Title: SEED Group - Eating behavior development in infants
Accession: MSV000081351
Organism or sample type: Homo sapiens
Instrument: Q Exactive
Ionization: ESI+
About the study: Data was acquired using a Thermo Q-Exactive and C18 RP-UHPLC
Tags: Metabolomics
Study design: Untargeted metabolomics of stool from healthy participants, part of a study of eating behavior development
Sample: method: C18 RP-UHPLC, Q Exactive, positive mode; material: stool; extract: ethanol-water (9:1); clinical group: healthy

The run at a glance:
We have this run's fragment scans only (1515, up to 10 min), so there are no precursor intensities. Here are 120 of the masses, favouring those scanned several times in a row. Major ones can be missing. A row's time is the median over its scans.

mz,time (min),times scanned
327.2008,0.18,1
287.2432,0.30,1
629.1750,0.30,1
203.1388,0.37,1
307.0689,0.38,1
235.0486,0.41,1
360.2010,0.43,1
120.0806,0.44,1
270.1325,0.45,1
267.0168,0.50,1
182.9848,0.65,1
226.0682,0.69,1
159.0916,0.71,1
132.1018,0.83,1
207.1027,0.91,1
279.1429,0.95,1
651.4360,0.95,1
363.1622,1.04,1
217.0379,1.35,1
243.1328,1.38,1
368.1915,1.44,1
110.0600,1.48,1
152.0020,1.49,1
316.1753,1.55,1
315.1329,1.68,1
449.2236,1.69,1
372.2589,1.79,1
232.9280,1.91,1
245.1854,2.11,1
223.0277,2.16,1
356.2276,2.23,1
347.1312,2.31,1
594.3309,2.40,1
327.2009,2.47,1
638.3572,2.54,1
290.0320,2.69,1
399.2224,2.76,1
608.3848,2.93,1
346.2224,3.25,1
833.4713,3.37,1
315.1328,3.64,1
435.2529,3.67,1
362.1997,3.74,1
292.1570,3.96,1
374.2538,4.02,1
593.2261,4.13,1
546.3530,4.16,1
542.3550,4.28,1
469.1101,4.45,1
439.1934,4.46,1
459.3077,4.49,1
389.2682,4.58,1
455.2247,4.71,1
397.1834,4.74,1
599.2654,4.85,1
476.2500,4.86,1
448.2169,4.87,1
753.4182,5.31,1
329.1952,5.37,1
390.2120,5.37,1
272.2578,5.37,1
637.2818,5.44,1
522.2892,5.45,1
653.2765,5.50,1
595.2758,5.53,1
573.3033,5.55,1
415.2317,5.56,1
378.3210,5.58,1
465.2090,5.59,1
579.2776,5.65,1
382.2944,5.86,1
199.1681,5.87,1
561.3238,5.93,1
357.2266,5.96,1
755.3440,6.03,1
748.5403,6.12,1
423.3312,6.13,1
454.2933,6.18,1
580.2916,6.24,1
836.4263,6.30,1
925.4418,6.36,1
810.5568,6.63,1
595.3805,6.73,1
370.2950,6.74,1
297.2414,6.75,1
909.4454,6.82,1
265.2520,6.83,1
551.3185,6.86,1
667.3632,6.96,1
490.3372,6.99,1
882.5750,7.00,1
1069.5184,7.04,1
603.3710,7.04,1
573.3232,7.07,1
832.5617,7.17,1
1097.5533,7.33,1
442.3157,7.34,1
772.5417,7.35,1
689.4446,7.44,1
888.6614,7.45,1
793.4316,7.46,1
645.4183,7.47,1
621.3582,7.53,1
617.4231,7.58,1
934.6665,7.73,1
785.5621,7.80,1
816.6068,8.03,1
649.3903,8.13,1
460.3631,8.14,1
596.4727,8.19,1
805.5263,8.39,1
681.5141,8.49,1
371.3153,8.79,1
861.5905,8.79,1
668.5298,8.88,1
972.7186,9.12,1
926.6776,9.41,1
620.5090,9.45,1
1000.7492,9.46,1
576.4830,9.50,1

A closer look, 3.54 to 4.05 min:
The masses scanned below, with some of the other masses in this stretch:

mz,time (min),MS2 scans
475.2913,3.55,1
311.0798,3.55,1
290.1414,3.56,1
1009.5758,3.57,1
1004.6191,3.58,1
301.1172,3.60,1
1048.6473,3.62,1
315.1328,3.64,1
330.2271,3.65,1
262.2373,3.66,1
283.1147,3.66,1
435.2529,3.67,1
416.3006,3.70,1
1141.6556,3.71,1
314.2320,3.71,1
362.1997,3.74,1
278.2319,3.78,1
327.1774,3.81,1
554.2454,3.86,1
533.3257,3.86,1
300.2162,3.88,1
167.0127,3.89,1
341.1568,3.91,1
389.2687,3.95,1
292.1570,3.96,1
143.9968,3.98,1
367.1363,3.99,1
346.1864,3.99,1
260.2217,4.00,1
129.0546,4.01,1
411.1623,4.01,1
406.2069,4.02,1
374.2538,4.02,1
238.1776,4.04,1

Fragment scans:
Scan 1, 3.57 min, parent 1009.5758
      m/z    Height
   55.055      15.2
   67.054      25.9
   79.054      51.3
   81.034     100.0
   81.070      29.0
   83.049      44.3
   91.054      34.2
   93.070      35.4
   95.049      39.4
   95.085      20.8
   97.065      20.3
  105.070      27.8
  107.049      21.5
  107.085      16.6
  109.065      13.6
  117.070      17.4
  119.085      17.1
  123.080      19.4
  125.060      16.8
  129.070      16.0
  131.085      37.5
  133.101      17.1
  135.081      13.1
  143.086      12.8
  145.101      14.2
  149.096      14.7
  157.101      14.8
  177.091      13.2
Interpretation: [M+Na]+ of C44H90O23; best candidate, uncertain: OCCOCCOCCOCCOCCOCCOCCOCCOCCOCCOCCOCCOCCOCCOCCOCCOCCOCCOCCOCCOCCOCCO. This ion alone may not settle the call.
Annotated peaks: 55.055 = C4H7+; 67.054 = C5H7+; 79.054 = C6H7+; 81.034 = C5H5O+; 81.070 = C6H9+; 83.049 = C5H7O+; 91.054 = C7H7+; 93.070 = C7H9+; 95.049 = C6H7O+; 95.085 = C7H11+; 97.065 = C6H9O+; 105.070 = C8H9+; 107.049 = C7H7O+; 107.085 = C8H11+; 109.065 = C7H9O+; 117.070 = C9H9+; 119.085 = C9H11+; 123.080 = C8H11O+; 125.060 = C7H9O2+; 129.070 = C10H9+; 131.085 = C10H11+; 135.081 = C9H11O+; 143.086 = C11H11+; 145.101 = C11H13+; 149.096 = C10H13O+; 157.101 = C12H13+; 177.091 = C11H13O2+

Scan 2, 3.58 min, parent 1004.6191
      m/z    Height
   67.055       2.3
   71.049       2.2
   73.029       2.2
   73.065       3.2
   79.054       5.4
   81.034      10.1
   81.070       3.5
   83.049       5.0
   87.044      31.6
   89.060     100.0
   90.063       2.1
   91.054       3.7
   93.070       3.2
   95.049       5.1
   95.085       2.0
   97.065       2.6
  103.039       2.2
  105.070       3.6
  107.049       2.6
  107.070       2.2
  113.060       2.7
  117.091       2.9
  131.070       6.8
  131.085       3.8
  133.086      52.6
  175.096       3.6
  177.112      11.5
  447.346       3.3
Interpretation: Comes out with scan 1, and together they fit one molecule, C44H90O23, as [M+Na]+ there and [M+NH4]+ here. [M+NH4]+ of C44H90O23; best candidate, uncertain: OCCOCCOCCOCCOCCOCCOCCOCCOCCOCCOCCOCCOCCOCCOCCOCCOCCOCCOCCOCCOCCOCCO. This scan alone may not settle the call.
Chance of each structure for C44H90O23 [M+NH4]+: OCCOCCOCCOCCOCCOCCOCCOCCOCCOCCOCCOCCOCCOCCOCCOCCOCCOCCOCCOCCOCCOCCO 69%; other 31%
Annotated peaks: 79.054 = C6H7+; 81.034 = C5H5O+; 83.049 = C5H7O+; 87.044 = C4H7O2+; 89.060 = C4H9O2+; 95.049 = C6H7O+; 131.070 = C6H11O3+; 177.112 = C8H17O4+

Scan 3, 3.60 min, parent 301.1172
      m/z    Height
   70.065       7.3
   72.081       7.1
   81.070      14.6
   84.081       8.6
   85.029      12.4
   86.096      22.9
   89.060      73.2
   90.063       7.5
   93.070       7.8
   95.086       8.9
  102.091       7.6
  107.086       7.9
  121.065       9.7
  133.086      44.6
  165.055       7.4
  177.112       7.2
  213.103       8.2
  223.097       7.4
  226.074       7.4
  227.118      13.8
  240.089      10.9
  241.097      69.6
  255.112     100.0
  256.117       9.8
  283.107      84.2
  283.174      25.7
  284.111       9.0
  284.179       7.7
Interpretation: Ion formula probably C16H17N2O4+.
Annotated peaks: 70.065 = C4H8N+; 72.081 = C4H10N+; 81.070 = C6H9+; 84.081 = C5H10N+; 85.029 = C4H5O2+; 93.070 = C7H9+; 95.086 = C7H11+; 107.086 = C8H11+; 121.065 = C8H9O+; 165.055 = C9H9O3+; 213.103 = C13H13N2O+; 223.097 = C12H15O4+; 227.118 = C14H15N2O+; 240.089 = C14H12N2O2+•; 241.097 = C14H13N2O2+; 255.112 = C15H15N2O2+; 283.107 = C16H15N2O3+

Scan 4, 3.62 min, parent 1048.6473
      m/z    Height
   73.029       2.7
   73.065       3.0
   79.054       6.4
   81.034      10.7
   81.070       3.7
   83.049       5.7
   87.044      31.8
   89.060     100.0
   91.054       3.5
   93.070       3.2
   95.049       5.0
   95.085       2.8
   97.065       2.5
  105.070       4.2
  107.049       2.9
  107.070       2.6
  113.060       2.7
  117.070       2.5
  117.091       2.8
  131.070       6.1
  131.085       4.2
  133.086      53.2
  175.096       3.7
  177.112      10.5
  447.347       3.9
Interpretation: [M+NH4]+ of C46H94O24; best candidate, uncertain: OCCOCCOCCOCCOCCOCCOCCOCCOCCOCCOCCOCCOCCOCCOCCOCCOCCOCCOCCOCCOCCOCCOCCO. This scan alone may not settle the call.
Chance of each structure for C46H94O24 [M+NH4]+: OCCOCCOCCOCCOCCOCCOCCOCCOCCOCCOCCOCCOCCOCCOCCOCCOCCOCCOCCOCCOCCOCCOCCO 61%; other 39%
Annotated peaks: 79.054 = C6H7+; 81.034 = C5H5O+; 83.049 = C5H7O+; 87.044 = C4H7O2+; 89.060 = C4H9O2+; 95.049 = C6H7O+; 105.070 = C8H9+; 131.070 = C6H11O3+; 131.085 = C10H11+; 177.112 = C8H17O4+

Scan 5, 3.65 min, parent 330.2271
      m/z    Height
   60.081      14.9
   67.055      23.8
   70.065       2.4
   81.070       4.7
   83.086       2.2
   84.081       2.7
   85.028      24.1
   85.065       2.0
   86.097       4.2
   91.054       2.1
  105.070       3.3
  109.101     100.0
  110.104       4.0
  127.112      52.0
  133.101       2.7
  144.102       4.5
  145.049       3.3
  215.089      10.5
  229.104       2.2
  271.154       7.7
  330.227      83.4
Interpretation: Likely formula C17H31NO5 ([M+H]+, ion C17H32NO5+).
Annotated peaks: 60.081 = C3H10N+; 67.055 = C5H7+; 81.070 = C6H9+; 85.028 = C4H5O2+; 86.097 = C5H12N+; 109.101 = C8H13+; 127.112 = C8H15O+; 144.102 = C7H14NO2+; 271.154 = C14H23O5+; 330.227 = precursor

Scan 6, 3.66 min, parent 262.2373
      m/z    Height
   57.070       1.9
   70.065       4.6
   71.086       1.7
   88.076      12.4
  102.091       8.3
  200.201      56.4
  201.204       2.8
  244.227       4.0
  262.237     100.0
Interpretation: [M+H]+ of C14H31NO3, probably 2-[2-(2-hydroxyethoxy)ethyl-octylamino]ethanol, CCCCCCCCN(CCO)CCOCCO.
Chance of each structure for C14H31NO3 [M+H]+: 2-[2-(2-hydroxyethoxy)ethyl-octylamino]ethanol, CCCCCCCCN(CCO)CCOCCO 70%; other 30%
Annotated peaks: 70.065 = C4H8N+; 88.076 = C4H10NO+; 102.091 = C5H12NO+; 200.201 = C12H26NO+ (piece *CCN(CCO)CCCCCCCC); 244.227 = C14H30NO2+; 262.237 = precursor

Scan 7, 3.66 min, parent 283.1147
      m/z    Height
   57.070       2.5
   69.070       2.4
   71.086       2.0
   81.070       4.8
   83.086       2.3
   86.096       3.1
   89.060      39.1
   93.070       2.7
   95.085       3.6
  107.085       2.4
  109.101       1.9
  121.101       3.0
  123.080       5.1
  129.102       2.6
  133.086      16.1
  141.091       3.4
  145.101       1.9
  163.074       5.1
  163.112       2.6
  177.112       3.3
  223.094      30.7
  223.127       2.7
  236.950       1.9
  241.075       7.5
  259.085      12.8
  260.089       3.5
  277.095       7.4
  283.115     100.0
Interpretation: Likely formula C12H20O6 ([M+Na]+, ion C12H20NaO6+).
Annotated peaks: 57.070 = C4H9+; 69.070 = C5H9+; 71.086 = C5H11+; 81.070 = C6H9+; 83.086 = C6H11+; 89.060 = C4H9O2+; 93.070 = C7H9+; 95.085 = C7H11+; 107.085 = C8H11+; 109.101 = C8H13+; 121.101 = C9H13+; 123.080 = C8H11O+; 141.091 = C8H13O2+; 145.101 = C11H13+; 163.074 = C8H12NaO2+; 163.112 = C11H15O+; 177.112 = C8H17O4+; 223.094 = C10H16NaO4+; 283.115 = precursor

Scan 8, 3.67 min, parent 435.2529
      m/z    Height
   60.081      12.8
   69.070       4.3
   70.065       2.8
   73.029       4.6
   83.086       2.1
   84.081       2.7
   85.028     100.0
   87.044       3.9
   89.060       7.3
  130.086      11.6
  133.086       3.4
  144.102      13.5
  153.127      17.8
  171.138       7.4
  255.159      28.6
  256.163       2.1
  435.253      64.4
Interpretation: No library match. Formula candidates: C20H39N2O6S+, score 0.09. By mass alone: 171.138 C10H19O2+, 153.127 C10H17O+, 144.102 C7H14NO2+, 130.086 C6H12NO2+, 89.060 C4H9O2+, 85.028 C4H5O2+, 60.081 C3H10N+. Commonly read as 85.028 (the acylcarnitine marker), though other structures fit.

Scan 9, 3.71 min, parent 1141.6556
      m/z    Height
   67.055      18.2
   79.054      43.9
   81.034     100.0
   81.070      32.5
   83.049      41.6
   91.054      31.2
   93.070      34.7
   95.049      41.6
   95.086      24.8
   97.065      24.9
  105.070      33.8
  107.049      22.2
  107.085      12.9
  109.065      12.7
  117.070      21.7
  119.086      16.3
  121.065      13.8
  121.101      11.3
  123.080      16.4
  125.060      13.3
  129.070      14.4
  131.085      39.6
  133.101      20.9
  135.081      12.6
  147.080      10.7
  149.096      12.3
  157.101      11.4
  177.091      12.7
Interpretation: [2M+H]+ of C26H50O13; best candidate, uncertain: C=C(C)C(=O)OCCOCCOCCOCCOCCOCCOCCOCCOCCOCCOCCO. This ion alone may not settle the call.
Annotated peaks: 67.055 = C5H7+; 79.054 = C6H7+; 81.034 = C5H5O+; 81.070 = C6H9+; 83.049 = C5H7O+; 91.054 = C7H7+; 93.070 = C7H9+; 95.049 = C6H7O+; 95.086 = C7H11+; 97.065 = C6H9O+; 105.070 = C8H9+; 107.049 = C7H7O+; 107.085 = C8H11+; 109.065 = C7H9O+; 117.070 = C9H9+; 119.086 = C9H11+; 121.065 = C8H9O+; 121.101 = C9H13+; 123.080 = C8H11O+; 125.060 = C7H9O2+; 129.070 = C10H9+; 131.085 = C10H11+; 135.081 = C9H11O+; 147.080 = C10H11O+; 149.096 = C10H13O+; 157.101 = C12H13+; 177.091 = C11H13O2+

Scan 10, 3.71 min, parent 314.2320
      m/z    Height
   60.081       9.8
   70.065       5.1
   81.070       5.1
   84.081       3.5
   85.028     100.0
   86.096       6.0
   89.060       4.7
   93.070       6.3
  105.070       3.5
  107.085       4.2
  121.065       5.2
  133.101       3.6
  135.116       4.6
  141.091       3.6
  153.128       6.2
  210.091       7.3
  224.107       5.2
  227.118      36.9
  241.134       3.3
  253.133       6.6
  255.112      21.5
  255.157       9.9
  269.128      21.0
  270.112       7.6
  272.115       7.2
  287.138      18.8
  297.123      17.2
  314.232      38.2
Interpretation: Composition C17H32NO4+; not identified further.

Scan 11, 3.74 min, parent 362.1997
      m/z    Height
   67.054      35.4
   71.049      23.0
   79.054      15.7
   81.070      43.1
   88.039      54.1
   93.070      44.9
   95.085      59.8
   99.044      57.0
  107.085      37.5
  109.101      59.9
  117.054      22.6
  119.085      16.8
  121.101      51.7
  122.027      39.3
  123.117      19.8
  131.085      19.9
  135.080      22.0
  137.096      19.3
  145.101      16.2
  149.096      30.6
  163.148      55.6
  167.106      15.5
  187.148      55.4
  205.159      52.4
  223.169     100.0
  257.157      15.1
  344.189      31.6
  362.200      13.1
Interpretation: Likely formula C17H31NO5S ([M+H]+, ion C17H32NO5S+).
Annotated peaks: 67.054 = C5H7+; 71.049 = C4H7O+; 79.054 = C6H7+; 81.070 = C6H9+; 88.039 = C3H6NO2+; 93.070 = C7H9+; 95.085 = C7H11+; 99.044 = C5H7O2+; 107.085 = C8H11+; 109.101 = C8H13+; 117.054 = C5H9O3+; 119.085 = C9H11+; 121.101 = C9H13+; 122.027 = C3H8NO2S+; 123.117 = C9H15+; 131.085 = C10H11+; 135.080 = C9H11O+; 137.096 = C9H13O+; 145.101 = C11H13+; 149.096 = C10H13O+; 163.148 = C12H19+; 167.106 = C10H15O2+; 187.148 = C14H19+; 205.159 = C14H21O+; 223.169 = C14H23O2+; 257.157 = C14H25O2S+; 344.189 = C17H30NO4S+; 362.200 = precursor

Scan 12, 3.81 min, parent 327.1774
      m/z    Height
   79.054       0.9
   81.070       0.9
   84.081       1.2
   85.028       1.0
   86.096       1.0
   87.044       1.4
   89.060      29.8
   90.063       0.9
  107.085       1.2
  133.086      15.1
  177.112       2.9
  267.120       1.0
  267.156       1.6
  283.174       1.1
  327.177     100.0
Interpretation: Likely formula C15H28O6 ([M+Na]+, ion C15H28NaO6+). This scan alone may not settle the call.
Annotated peaks: 87.044 = C4H7O2+; 89.060 = C4H9O2+; 107.085 = C8H11+; 177.112 = C8H17O4+; 267.156 = C13H24NaO4+; 327.177 = precursor

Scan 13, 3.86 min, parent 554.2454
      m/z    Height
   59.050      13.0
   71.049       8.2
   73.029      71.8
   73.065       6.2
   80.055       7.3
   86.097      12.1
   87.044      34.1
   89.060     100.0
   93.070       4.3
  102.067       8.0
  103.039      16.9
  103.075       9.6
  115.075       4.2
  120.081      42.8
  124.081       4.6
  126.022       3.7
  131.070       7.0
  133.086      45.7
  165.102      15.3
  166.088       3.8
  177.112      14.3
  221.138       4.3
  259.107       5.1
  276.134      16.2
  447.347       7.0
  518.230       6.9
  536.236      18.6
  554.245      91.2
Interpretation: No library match. Formula candidates: C24H36N5O10+, score 0.10. Precursor loses H2O to 536.236. By mass alone: 165.102 C9H13N2O+, 120.081 C8H10N+, 103.075 C5H11O2+, 103.039 C4H7O3+, 89.060 C4H9O2+, 87.044 C4H7O2+, 86.097 C5H12N+, 73.065 C4H9O+, 73.029 C3H5O2+, 71.049 C4H7O+, 59.050 C3H7O+. Commonly read as 120.081 (phenylalanine immonium), 89.060 (polyethylene glycol unit), though other structures fit.

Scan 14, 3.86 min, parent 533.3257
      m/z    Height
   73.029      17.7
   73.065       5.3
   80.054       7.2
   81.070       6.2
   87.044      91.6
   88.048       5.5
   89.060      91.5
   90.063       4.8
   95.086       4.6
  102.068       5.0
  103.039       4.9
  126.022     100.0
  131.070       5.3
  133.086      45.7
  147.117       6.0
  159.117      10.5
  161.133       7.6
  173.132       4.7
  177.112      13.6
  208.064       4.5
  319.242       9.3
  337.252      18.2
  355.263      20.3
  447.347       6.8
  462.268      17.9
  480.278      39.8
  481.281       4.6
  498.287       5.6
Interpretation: Tentatively taurohyocholic acid, CC(CCC(=O)NCCS(=O)(=O)O)C1CCC2C3C(O)C(O)C4CC(O)CCC4(C)C3CCC12C or a related isomer (C26H45NO7S, [M+NH4]+).
Chance of each structure for C26H45NO7S [M+NH4]+: taurohyocholic acid, CC(CCC(=O)NCCS(=O)(=O)O)C1CCC2C3C(O)C(O)C4CC(O)CCC4(C)C3CCC12C 11%; CC(CCC(=O)NCCS(=O)(=O)O)C1CCC2C3(O)CCC4CC(O)CCC4(C)C3CC(O)C12C 9%; other 80%
Annotated peaks: 73.029 = C3H5O2+; 73.065 = C4H9O+; 81.070 = C6H9+; 87.044 = C4H7O2+; 95.086 = C7H11+; 103.039 = C4H7O3+; 126.022 = C2H8NO3S+; 131.070 = C6H11O3+; 147.117 = C11H15+; 159.117 = C12H15+; 161.133 = C12H17+; 173.132 = C13H17+; 208.064 = C7H14NO4S+; 355.263 = C24H35O2+; 462.268 = C26H40NO4S+; 480.278 = C26H42NO5S+; 498.287 = C26H44NO6S+

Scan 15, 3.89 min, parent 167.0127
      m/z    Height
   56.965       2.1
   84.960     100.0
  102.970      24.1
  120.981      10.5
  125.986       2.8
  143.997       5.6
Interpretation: Reads as inorganic or metal-containing ion.

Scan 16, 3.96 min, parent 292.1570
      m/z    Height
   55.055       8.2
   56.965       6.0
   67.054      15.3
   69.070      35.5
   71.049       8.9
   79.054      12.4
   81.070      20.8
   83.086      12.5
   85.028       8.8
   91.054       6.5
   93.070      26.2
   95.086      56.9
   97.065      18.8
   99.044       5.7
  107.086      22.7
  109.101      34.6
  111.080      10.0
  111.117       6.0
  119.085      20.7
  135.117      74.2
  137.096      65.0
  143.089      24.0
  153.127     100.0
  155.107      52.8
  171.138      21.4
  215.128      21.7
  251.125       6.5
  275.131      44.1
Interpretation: Likely formula C13H22O4S ([M+NH4]+, ion C13H26NO4S+).
Annotated peaks: 55.055 = C4H7+; 67.054 = C5H7+; 69.070 = C5H9+; 71.049 = C4H7O+; 79.054 = C6H7+; 81.070 = C6H9+; 83.086 = C6H11+; 85.028 = C4H5O2+; 91.054 = C7H7+; 93.070 = C7H9+; 95.086 = C7H11+; 97.065 = C6H9O+; 99.044 = C5H7O2+; 107.086 = C8H11+; 109.101 = C8H13+; 111.080 = C7H11O+; 111.117 = C8H15+; 119.085 = C9H11+; 135.117 = C10H15+; 137.096 = C9H13O+; 143.089 = C8H15S+; 153.127 = C10H17O+; 155.107 = C9H15O2+; 171.138 = C10H19O2+; 215.128 = C11H19O4+; 275.131 = C13H23O4S+

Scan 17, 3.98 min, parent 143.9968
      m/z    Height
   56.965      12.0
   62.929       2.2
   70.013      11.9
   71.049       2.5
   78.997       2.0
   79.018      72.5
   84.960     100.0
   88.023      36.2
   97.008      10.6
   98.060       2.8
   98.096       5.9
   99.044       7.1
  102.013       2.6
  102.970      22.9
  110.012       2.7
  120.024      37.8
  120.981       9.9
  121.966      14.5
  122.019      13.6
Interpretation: Reads as inorganic or metal-containing ion. This scan alone may not settle the call.

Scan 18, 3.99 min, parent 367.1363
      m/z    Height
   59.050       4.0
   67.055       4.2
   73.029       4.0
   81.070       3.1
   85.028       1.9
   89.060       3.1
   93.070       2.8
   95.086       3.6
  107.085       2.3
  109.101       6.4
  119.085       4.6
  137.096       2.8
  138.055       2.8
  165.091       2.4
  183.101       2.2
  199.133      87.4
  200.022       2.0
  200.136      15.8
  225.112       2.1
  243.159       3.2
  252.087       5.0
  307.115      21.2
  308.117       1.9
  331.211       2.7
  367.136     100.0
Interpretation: Likely formula C16H24O8 ([M+Na]+, ion C16H24NaO8+).
Annotated peaks: 59.050 = C3H7O+; 67.055 = C5H7+; 73.029 = C3H5O2+; 95.086 = C7H11+; 109.101 = C8H13+; 119.085 = C9H11+; 199.133 = C11H19O3+; 307.115 = C14H20NaO6+; 367.136 = precursor

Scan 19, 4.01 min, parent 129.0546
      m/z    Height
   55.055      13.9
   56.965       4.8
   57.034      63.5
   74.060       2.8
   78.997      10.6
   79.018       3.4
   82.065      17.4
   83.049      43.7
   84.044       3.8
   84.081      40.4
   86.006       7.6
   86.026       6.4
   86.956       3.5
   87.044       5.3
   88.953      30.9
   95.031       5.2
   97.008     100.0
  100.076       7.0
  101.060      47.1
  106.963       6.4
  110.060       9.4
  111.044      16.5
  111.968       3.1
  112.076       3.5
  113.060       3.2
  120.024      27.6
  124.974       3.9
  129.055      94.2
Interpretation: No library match. No formula scored well. Precursor loses H2O to 111.044, CO to 101.060, CH2O2 to 83.049, C2H2O3 to 55.055. By mass alone: 111.044 C6H7O2+, 101.060 C5H9O2+, 87.044 C4H7O2+, 83.049 C5H7O+, 57.034 C3H5O+, 55.055 C4H7+.

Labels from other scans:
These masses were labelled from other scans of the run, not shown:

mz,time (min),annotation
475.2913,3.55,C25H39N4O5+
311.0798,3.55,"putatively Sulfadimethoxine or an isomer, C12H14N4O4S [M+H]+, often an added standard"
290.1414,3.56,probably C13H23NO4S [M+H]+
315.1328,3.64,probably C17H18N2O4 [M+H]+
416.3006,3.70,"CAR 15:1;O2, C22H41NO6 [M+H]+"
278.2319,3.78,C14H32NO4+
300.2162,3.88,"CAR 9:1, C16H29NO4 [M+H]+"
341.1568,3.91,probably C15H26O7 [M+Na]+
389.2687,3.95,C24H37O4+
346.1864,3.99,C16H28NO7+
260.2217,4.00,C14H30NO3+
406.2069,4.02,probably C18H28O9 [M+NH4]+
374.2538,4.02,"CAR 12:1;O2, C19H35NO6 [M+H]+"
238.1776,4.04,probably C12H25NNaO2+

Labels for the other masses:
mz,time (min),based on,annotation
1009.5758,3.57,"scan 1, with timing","probably [M+Na]+ of the molecule that gives 1004.6191 (C44H90O23), usually a lab contaminant"
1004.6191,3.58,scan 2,"tentatively OCCOCCOCCOCCOCCOCCOCCOCCOCCOCCOCCOCCOCCOCCOCCOCCOCCOCCOCCOCCOCCOCCO, C44H90O23 [M+NH4]+, usually a lab contaminant"
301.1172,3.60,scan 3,tentatively C16H17N2O4+
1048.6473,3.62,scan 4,"tentatively OCCOCCOCCOCCOCCOCCOCCOCCOCCOCCOCCOCCOCCOCCOCCOCCOCCOCCOCCOCCOCCOCCOCCO, C46H94O24 [M+NH4]+, usually a lab contaminant"
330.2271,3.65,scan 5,probably C17H31NO5 [M+H]+
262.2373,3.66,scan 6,"likely 2-[2-(2-hydroxyethoxy)ethyl-octylamino]ethanol, C14H31NO3 [M+H]+, usually a lab contaminant"
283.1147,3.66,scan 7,probably C12H20O6 [M+Na]+
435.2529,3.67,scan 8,unknown
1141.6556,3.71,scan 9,"tentatively C=C(C)C(=O)OCCOCCOCCOCCOCCOCCOCCOCCOCCOCCOCCO, C26H50O13 [2M+H]+, usually a lab contaminant"
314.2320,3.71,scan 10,probably C17H32NO4+
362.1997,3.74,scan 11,probably C17H31NO5S [M+H]+
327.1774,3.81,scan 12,probably C15H28O6 [M+Na]+
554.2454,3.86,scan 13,unknown
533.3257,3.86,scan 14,"tentatively taurohyocholic acid or an isomer, C26H45NO7S [M+NH4]+"
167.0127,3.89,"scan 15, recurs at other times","probably an inorganic or metal-containing ion (perhaps background, or a peak's tail)"
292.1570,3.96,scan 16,probably C13H22O4S [M+NH4]+
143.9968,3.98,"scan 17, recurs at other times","probably an inorganic or metal-containing ion (perhaps background, or a peak's tail)"
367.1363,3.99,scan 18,probably C16H24O8 [M+Na]+
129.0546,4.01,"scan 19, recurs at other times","unknown (perhaps background, or a peak's tail)"
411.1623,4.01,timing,probably [M+Na]+ of the molecule that gives 406.2069 (C18H28O9)

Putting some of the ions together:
- At 3.58 min, 2 masses probably come from one molecule, tentatively OCCOCCOCCOCCOCCOCCOCCOCCOCCOCCOCCOCCOCCOCCOCCOCCOCCOCCOCCOCCOCCOCCO (C44H90O23), usually a lab contaminant: 1004.6191 [M+NH4]+ and 1009.5758 [M+Na]+.
- At 4.02 min, 2 masses probably come from one molecule, C18H28O9: 406.2069 [M+NH4]+ and 411.1623 [M+Na]+.